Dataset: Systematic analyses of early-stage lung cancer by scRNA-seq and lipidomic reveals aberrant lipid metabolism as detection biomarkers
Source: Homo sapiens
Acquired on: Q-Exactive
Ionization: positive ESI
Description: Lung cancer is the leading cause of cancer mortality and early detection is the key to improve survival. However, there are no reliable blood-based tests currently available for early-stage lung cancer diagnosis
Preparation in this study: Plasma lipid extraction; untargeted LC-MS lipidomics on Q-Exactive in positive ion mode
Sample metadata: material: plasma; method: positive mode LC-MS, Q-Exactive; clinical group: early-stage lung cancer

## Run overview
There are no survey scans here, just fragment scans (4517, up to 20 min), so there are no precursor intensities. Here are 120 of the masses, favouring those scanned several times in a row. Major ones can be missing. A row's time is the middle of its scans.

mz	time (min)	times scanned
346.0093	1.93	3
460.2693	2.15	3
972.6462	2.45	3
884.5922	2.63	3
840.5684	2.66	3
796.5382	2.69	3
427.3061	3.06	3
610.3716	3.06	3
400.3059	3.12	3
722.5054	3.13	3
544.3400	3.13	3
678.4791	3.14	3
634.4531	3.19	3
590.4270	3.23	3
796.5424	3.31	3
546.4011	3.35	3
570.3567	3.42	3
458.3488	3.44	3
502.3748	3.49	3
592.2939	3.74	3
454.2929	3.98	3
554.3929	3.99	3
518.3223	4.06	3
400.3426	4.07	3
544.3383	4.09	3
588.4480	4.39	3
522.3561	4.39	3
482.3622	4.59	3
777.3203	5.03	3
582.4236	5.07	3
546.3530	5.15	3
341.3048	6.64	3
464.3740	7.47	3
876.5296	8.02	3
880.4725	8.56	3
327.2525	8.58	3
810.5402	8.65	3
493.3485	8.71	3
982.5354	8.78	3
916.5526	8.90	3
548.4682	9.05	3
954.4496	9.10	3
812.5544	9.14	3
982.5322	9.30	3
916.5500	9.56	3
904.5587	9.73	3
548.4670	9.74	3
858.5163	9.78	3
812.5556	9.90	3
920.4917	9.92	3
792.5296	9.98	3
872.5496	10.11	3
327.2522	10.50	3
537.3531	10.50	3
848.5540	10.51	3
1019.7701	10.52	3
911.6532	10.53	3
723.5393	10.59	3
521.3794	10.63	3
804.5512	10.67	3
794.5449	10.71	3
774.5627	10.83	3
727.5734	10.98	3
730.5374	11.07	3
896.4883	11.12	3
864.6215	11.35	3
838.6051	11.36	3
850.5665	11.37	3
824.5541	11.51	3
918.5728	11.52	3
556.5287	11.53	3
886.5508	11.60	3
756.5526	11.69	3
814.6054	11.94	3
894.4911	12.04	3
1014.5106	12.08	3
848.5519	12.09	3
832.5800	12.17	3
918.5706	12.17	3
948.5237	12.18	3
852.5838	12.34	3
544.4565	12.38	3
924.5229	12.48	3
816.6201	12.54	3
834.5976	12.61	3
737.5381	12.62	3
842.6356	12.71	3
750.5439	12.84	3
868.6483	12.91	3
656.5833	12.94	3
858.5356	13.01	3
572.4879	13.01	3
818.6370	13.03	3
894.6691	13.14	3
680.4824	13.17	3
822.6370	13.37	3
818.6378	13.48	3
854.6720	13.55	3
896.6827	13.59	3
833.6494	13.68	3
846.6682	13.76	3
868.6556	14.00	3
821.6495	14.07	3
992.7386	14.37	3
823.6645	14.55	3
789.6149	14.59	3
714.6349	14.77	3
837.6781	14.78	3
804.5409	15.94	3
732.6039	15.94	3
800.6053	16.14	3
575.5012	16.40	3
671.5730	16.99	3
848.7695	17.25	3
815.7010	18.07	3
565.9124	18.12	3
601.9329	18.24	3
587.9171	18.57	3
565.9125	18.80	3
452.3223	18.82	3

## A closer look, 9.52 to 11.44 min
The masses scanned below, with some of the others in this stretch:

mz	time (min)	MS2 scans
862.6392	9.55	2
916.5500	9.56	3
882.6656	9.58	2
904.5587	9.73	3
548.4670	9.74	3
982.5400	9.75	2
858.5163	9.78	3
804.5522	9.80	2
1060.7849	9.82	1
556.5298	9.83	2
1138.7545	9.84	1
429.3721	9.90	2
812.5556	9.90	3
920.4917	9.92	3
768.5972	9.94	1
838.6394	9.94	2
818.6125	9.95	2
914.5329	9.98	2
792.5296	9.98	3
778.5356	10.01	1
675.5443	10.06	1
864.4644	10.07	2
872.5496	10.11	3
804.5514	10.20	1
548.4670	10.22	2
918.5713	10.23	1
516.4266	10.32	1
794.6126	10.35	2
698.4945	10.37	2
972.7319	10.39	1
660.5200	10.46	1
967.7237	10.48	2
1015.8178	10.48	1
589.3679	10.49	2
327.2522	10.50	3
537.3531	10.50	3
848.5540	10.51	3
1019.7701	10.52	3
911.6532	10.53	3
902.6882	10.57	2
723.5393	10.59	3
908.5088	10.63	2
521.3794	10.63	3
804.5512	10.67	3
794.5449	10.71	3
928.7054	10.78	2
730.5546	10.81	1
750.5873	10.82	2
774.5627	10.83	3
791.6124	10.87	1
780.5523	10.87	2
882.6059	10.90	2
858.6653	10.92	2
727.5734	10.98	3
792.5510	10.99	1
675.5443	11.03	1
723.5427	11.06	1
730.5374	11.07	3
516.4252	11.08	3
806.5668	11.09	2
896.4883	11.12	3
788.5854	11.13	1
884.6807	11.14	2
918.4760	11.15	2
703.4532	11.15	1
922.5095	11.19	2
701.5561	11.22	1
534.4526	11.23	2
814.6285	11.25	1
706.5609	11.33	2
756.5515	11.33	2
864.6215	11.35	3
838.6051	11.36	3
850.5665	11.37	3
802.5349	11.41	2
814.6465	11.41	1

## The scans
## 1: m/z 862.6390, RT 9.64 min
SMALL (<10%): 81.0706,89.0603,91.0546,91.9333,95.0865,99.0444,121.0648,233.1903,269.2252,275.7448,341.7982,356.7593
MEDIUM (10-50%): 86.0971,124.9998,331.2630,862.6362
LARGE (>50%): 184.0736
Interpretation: Likely formula C50H88NO8P ([M+H]+, ion C50H89NO8P+). Estimated probability 0.89.
Assigned peaks:
- 862.6362 precursor
- 331.2630 C22H35O2+
- 184.0736 C5H15NO4P+
- 124.9998 C2H6O4P+
- 121.0648 C8H9O+
- 86.0971 C5H12N+
- 81.0706 C6H9+

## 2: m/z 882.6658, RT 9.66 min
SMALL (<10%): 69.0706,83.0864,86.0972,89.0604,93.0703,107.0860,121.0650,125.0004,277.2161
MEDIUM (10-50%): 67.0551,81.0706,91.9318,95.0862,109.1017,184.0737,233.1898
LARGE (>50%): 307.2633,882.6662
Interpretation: Low-mass fragments fit 109.1017 C8H13+, 95.0862 C7H11+, 93.0703 C7H9+, 89.0604 C4H9O2+, 86.0972 C5H12N+, 83.0864 C6H11+, 81.0706 C6H9+, 69.0706 C5H9+, 67.0551 C5H7+. No formula scored well. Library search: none.

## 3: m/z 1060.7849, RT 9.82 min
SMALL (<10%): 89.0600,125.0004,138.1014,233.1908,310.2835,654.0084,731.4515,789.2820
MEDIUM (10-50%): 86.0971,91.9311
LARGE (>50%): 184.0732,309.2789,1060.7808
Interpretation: Low-mass fragments fit 89.0600 C4H9O2+, 86.0971 C5H12N+. No formula scored well. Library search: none.

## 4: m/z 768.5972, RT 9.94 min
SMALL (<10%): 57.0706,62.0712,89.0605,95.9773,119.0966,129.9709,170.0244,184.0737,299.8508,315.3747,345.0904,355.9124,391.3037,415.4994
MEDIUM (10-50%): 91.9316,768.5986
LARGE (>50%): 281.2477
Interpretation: Low-mass fragments fit 89.0605 C4H9O2+, 57.0706 C4H9+. No formula scored well. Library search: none.

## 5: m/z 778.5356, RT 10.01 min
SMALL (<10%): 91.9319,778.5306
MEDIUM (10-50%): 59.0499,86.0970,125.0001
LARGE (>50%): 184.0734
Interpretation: [M+H]+ of PC 36:6, C44H76NO8P (rule-based lipid annotation).
Assigned peaks:
- 184.0734 C5H15NO4P+
- 125.0001 C2H6O4P+
- 86.0970 C5H12N+
- 59.0499 C3H7O+

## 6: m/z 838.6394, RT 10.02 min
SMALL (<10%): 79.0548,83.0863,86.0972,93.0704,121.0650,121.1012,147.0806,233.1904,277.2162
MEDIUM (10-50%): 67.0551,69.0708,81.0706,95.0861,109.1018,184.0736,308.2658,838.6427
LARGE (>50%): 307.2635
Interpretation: Low-mass fragments fit 109.1018 C8H13+, 95.0861 C7H11+, 93.0704 C7H9+, 86.0972 C5H12N+, 83.0863 C6H11+, 81.0706 C6H9+, 79.0548 C6H7+, 69.0708 C5H9+, 67.0551 C5H7+. No formula scored well. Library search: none.

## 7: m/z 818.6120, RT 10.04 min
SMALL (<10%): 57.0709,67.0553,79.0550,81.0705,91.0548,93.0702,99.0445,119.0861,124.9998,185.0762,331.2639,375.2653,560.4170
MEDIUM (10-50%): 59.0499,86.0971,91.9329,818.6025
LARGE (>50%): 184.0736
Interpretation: Low-mass fragments fit 91.0548 C7H7+, 86.0971 C5H12N+, 81.0705 C6H9+, 59.0499 C3H7O+. No formula scored well. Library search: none.

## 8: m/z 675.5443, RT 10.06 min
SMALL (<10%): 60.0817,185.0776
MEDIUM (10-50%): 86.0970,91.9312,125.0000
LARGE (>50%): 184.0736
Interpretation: sphingomyelin; SM 32:1;O2; C37H75N2O6P; [M+H]+.
Assigned peaks:
- 184.0736 C5H15NO4P+
- 86.0970 C5H12N+
- 60.0817 C3H10N+

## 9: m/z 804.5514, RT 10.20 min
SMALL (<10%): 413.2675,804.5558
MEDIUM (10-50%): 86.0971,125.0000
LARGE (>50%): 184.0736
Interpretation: Likely formula C46H78NO8P ([M+H]+, ion C46H79NO8P+). Estimated probability 0.98.
Assigned peaks:
- 804.5558 precursor
- 184.0736 C5H15NO4P+
- 125.0000 C2H6O4P+
- 86.0971 C5H12N+

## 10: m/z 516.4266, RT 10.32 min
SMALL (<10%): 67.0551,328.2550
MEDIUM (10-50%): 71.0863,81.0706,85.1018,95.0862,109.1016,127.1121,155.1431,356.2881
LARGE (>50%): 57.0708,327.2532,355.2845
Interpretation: Likely formula C29H54O6 ([M+NH4]+, ion C29H58NO6+). Estimated probability 0.98.
Assigned peaks:
- 355.2845 C21H39O4+ (loss of C8H19NO2)
- 327.2532 C19H35O4+ (loss of C10H23NO2)
- 155.1431 C10H19O+
- 127.1121 C8H15O+
- 109.1016 C8H13+
- 95.0862 C7H11+
- 85.1018 C6H13+
- 81.0706 C6H9+
- 71.0863 C5H11+
- 67.0551 C5H7+
- 57.0708 C4H9+

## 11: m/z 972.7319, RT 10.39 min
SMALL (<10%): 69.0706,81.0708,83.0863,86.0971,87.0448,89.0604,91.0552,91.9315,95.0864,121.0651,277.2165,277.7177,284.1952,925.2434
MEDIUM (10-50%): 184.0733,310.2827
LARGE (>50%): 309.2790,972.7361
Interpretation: Low-mass fragments fit 86.0971 C5H12N+, 83.0863 C6H11+. No formula scored well. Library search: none.

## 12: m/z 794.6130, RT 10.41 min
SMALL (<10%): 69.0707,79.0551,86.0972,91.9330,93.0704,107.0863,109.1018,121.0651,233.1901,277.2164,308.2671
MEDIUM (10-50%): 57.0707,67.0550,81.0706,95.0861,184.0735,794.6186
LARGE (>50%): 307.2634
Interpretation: Low-mass fragments fit 109.1018 C8H13+, 95.0861 C7H11+, 93.0704 C7H9+, 81.0706 C6H9+, 69.0707 C5H9+, 67.0550 C5H7+, 57.0707 C4H9+. No formula scored well. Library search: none.

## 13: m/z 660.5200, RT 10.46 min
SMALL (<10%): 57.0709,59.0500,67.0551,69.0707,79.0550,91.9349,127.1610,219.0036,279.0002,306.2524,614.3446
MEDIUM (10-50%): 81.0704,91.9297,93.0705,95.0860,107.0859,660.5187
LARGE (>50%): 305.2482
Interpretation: Low-mass fragments fit 95.0860 C7H11+, 93.0705 C7H9+, 81.0704 C6H9+, 79.0550 C6H7+, 69.0707 C5H9+, 67.0551 C5H7+, 59.0500 C3H7O+. No formula scored well. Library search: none.

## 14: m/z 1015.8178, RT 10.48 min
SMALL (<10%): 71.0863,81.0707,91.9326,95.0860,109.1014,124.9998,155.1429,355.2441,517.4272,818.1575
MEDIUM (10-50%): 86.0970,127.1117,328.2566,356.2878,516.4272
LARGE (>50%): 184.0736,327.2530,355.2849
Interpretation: Low-mass fragments fit 95.0860 C7H11+, 86.0970 C5H12N+, 81.0707 C6H9+, 71.0863 C5H11+. No formula scored well. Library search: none.

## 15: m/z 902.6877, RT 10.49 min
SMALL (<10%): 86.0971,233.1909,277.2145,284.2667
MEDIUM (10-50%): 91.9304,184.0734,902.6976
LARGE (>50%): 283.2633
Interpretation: [M+NH4]+ of C50H92O12; a weak lead is CCCCCCCCCCCCCCCC(=O)OCCOCCOCCOCCOCCOCCOCCOCCOCCOCCOc1ccc(CCCCCCCC)cc1 or something close to it. Estimated probability 0.64.
Assigned peaks:
- 902.6976 precursor
- 283.2633 C18H35O2+

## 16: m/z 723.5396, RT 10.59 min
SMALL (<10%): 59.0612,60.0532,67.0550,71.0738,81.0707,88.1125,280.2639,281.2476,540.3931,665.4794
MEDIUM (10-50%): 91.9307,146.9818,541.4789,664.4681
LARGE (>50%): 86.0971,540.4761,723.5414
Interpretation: Lipid SM 34:2;O2 (C39H77N2O6P, [M+Na]+); chains and positions are not fixed. Estimated probability 0.98.
Assigned peaks:
- 723.5414 precursor
- 664.4681 C36H68NNaO6P+ (loss of C3H9N)
- 88.1125 C5H14N+
- 86.0971 C5H12N+

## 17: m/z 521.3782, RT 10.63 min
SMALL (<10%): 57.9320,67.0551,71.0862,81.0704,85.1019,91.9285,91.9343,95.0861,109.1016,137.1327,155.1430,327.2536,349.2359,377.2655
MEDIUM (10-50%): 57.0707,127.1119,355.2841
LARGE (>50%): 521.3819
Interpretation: Likely formula C29H54O6 ([M+Na]+, ion C29H54NaO6+). Estimated probability 0.99.
Assigned peaks:
- 521.3819 precursor
- 377.2655 C21H38NaO4+ (loss of C8H16O2)
- 349.2359 C19H34NaO4+ (loss of C10H20O2)
- 155.1430 C10H19O+
- 137.1327 C10H17+
- 127.1119 C8H15O+
- 109.1016 C8H13+
- 95.0861 C7H11+
- 85.1019 C6H13+
- 81.0704 C6H9+
- 71.0862 C5H11+
- 67.0551 C5H7+
- 57.0707 C4H9+

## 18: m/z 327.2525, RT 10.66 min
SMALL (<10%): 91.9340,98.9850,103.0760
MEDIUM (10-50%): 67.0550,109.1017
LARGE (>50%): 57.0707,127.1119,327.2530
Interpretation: Ion formula C19H35O4+; adduct and structure open. Possibly formed in the source. Estimated probability 0.99.
Assigned peaks:
- 327.2530 precursor
- 127.1119 C8H15O+
- 109.1017 C8H13+
- 67.0550 C5H7+
- 57.0707 C4H9+

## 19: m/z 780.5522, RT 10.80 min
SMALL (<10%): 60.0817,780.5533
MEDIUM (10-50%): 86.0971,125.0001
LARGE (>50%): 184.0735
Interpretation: Fragments are those of a phosphatidylcholine. Mass fits PC 36:5, C44H78NO8P, as [M+H]+.
Assigned peaks:
- 780.5533 precursor
- 184.0735 C5H15NO4P+
- 125.0001 C2H6O4P+
- 86.0971 C5H12N+

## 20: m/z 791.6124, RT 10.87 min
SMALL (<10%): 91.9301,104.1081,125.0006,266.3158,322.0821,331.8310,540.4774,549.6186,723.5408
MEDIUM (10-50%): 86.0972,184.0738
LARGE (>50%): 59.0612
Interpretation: Low-mass fragments fit 104.1081 C5H14NO+, 86.0972 C5H12N+, 59.0612 C2H7N2+. No formula scored well. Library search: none.

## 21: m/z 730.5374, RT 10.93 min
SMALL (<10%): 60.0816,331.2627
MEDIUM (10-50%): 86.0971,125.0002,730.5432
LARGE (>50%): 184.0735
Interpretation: Level 3: PC 32:2 | C40H76NO8P | [M+H]+.
Assigned peaks:
- 730.5432 precursor
- 331.2627 C22H35O2+
- 184.0735 C5H15NO4P+
- 125.0002 C2H6O4P+
- 86.0971 C5H12N+

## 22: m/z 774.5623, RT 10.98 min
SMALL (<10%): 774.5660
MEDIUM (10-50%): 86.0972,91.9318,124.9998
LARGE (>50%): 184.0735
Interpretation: Ion formula C42H81NO9P+; adduct and structure open. Estimated probability 0.95. Likely class: Glycerophospholipids.
Assigned peaks:
- 774.5660 precursor
- 184.0735 C5H15NO4P+
- 124.9998 C2H6O4P+
- 86.0972 C5H12N+

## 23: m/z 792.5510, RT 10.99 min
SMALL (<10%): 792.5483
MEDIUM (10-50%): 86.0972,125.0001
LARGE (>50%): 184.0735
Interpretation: Ion formula C45H79NO8P+; adduct and structure open. Estimated probability 0.99.
Assigned peaks:
- 792.5483 precursor
- 184.0735 C5H15NO4P+
- 125.0001 C2H6O4P+
- 86.0972 C5H12N+

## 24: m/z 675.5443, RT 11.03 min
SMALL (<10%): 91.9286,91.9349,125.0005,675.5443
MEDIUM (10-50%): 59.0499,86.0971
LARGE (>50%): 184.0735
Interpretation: Level 3: SM 32:1;O2 | C37H75N2O6P | [M+H]+. Only the total of carbons and double bonds is known.
Assigned peaks:
- 675.5443 precursor
- 184.0735 C5H15NO4P+
- 125.0005 C2H6O4P+
- 86.0971 C5H12N+
- 59.0499 C3H7O+

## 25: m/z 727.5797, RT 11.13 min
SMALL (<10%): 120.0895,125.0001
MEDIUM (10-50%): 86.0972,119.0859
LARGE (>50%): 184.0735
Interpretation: Likely formula C41H79N2O6P ([M+H]+, ion C41H80N2O6P+). Estimated probability 0.96.
Assigned peaks:
- 184.0735 C5H15NO4P+
- 119.0859 C9H11+
- 86.0972 C5H12N+

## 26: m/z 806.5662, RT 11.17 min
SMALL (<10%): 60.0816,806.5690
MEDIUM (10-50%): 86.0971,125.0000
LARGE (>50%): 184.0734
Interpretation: Fragments are those of a phosphatidylcholine. Mass fits PC 38:6, C46H80NO8P, as [M+H]+.
Assigned peaks:
- 806.5690 precursor
- 184.0734 C5H15NO4P+
- 125.0000 C2H6O4P+
- 86.0971 C5H12N+

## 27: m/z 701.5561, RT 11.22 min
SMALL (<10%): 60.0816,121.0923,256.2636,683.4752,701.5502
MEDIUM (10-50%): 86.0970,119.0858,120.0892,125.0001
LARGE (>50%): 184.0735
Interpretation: Level 3: SM 34:2;O2 | C39H77N2O6P | [M+H]+. Sum composition; the individual chains are not resolved.
Assigned peaks:
- 256.2636 C16H34NO+
- 184.0735 C5H15NO4P+
- 119.0858 C9H11+
- 86.0970 C5H12N+

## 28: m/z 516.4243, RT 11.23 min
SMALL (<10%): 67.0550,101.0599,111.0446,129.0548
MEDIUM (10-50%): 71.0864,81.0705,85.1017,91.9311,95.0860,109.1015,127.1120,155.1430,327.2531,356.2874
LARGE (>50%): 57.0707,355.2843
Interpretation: Likely formula C29H54O6 ([M+NH4]+, ion C29H58NO6+). Estimated probability 0.97. Likely class: Glycerolipids.
Assigned peaks:
- 355.2843 C21H39O4+ (loss of C8H19NO2)
- 327.2531 C19H35O4+ (loss of C10H23NO2)
- 155.1430 C10H19O+
- 129.0548 C6H9O3+
- 127.1120 C8H15O+
- 111.0446 C6H7O2+
- 109.1015 C8H13+
- 95.0860 C7H11+
- 85.1017 C6H13+
- 81.0705 C6H9+
- 71.0864 C5H11+
- 67.0550 C5H7+
- 57.0707 C4H9+

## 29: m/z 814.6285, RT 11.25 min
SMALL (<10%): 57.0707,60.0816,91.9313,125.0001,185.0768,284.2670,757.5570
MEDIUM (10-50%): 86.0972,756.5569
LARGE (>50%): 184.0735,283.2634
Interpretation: phosphatidylcholine; PC 38:2; C46H88NO8P; [M+H]+.
Assigned peaks:
- 756.5569 C42H79NO8P+ (loss of C4H10)
- 283.2634 C18H35O2+
- 184.0735 C5H15NO4P+
- 125.0001 C2H6O4P+
- 86.0972 C5H12N+
- 60.0816 C3H10N+
- 57.0707 C4H9+

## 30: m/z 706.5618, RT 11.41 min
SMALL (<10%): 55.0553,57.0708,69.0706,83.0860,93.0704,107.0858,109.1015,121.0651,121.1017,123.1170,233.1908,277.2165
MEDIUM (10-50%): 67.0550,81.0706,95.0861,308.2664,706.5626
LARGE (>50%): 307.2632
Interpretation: Formula candidates: C42H76NO7+, score 0.54. The first would be C42H75NO7 as [M+H]+. If C42H76NO7+: assigned product ions: 307.2632 C20H35O2+, 121.0651 C8H9O+, 109.1015 C8H13+, 107.0858 C8H11+, 95.0861 C7H11+, 93.0704 C7H9+, 83.0860 C6H11+, 81.0706 C6H9+, 69.0706 C5H9+, 67.0550 C5H7+, 57.0708 C4H9+. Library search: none.

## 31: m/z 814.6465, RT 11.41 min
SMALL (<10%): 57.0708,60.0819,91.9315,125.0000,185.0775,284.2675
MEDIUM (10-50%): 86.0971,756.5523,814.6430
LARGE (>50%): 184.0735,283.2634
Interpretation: Low-mass fragments fit 86.0971 C5H12N+, 57.0708 C4H9+. No formula scored well. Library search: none.

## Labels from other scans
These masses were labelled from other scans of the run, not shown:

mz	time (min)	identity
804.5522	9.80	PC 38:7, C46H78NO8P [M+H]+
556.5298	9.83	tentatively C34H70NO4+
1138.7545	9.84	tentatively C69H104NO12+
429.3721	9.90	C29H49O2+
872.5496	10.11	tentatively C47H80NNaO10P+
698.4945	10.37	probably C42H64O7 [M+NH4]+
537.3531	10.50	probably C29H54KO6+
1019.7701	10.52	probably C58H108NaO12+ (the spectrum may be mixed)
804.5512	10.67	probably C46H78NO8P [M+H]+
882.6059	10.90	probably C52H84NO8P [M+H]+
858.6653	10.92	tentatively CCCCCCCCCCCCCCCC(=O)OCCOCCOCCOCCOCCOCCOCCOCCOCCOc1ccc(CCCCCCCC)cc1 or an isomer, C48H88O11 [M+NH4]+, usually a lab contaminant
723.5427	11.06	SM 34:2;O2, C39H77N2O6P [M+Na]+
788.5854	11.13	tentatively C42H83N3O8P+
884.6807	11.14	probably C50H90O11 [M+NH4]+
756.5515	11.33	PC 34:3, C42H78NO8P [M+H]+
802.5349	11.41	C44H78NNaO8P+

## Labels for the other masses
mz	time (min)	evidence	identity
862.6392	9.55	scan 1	probably C50H88NO8P [M+H]+
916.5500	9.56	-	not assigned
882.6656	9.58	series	probably an ethoxylated polymer, in a series 44.026 Da apart in neutral mass
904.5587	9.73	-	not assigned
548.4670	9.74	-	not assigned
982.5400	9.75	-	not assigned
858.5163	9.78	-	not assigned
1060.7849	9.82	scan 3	not assigned
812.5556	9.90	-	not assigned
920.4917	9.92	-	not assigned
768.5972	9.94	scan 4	not assigned
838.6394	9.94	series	probably an ethoxylated polymer, in a series 44.026 Da apart in neutral mass
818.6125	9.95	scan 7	not assigned
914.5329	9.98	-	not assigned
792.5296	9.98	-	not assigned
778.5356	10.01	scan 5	PC 36:6, C44H76NO8P [M+H]+
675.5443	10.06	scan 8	SM 32:1;O2, C37H75N2O6P [M+H]+
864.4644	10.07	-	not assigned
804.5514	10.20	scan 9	probably C46H78NO8P [M+H]+
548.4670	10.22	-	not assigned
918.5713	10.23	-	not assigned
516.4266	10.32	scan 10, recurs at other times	probably C29H54O6 [M+NH4]+ (perhaps background, or a peak's tail)
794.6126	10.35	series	probably an ethoxylated polymer, in a series 44.026 Da apart in neutral mass
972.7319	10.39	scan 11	not assigned
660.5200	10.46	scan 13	not assigned
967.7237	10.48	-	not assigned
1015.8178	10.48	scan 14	not assigned
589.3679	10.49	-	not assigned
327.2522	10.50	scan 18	C19H35O4+
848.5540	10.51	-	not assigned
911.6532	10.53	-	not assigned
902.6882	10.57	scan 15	tentatively CCCCCCCCCCCCCCCC(=O)OCCOCCOCCOCCOCCOCCOCCOCCOCCOCCOc1ccc(CCCCCCCC)cc1 or an isomer, C50H92O12 [M+NH4]+, usually a lab contaminant
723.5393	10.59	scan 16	SM 34:2;O2, C39H77N2O6P [M+Na]+
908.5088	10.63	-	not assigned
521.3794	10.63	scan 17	probably C29H54O6 [M+Na]+
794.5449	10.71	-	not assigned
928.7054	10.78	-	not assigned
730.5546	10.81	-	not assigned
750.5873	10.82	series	probably an ethoxylated polymer, in a series 44.026 Da apart in neutral mass
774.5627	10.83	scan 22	C42H81NO9P+
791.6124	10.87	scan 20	not assigned
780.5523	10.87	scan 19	PC 36:5, C44H78NO8P [M+H]+
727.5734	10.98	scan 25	probably C41H79N2O6P [M+H]+
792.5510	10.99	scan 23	C45H79NO8P+
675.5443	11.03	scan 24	SM 32:1;O2, C37H75N2O6P [M+H]+
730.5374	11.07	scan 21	PC 32:2, C40H76NO8P [M+H]+
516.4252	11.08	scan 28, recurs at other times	probably C29H54O6 [M+NH4]+ (perhaps background, or a peak's tail)
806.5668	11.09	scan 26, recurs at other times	PC 38:6, C46H80NO8P [M+H]+ (perhaps background, or a peak's tail)
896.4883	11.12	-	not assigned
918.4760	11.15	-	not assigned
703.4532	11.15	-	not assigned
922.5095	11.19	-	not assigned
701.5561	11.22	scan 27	SM 34:2;O2, C39H77N2O6P [M+H]+
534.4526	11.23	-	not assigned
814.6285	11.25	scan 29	PC 38:2, C46H88NO8P [M+H]+
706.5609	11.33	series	probably an ethoxylated polymer, in a series 44.026 Da apart in neutral mass
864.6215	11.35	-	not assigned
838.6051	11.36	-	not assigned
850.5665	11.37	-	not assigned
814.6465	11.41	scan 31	not assigned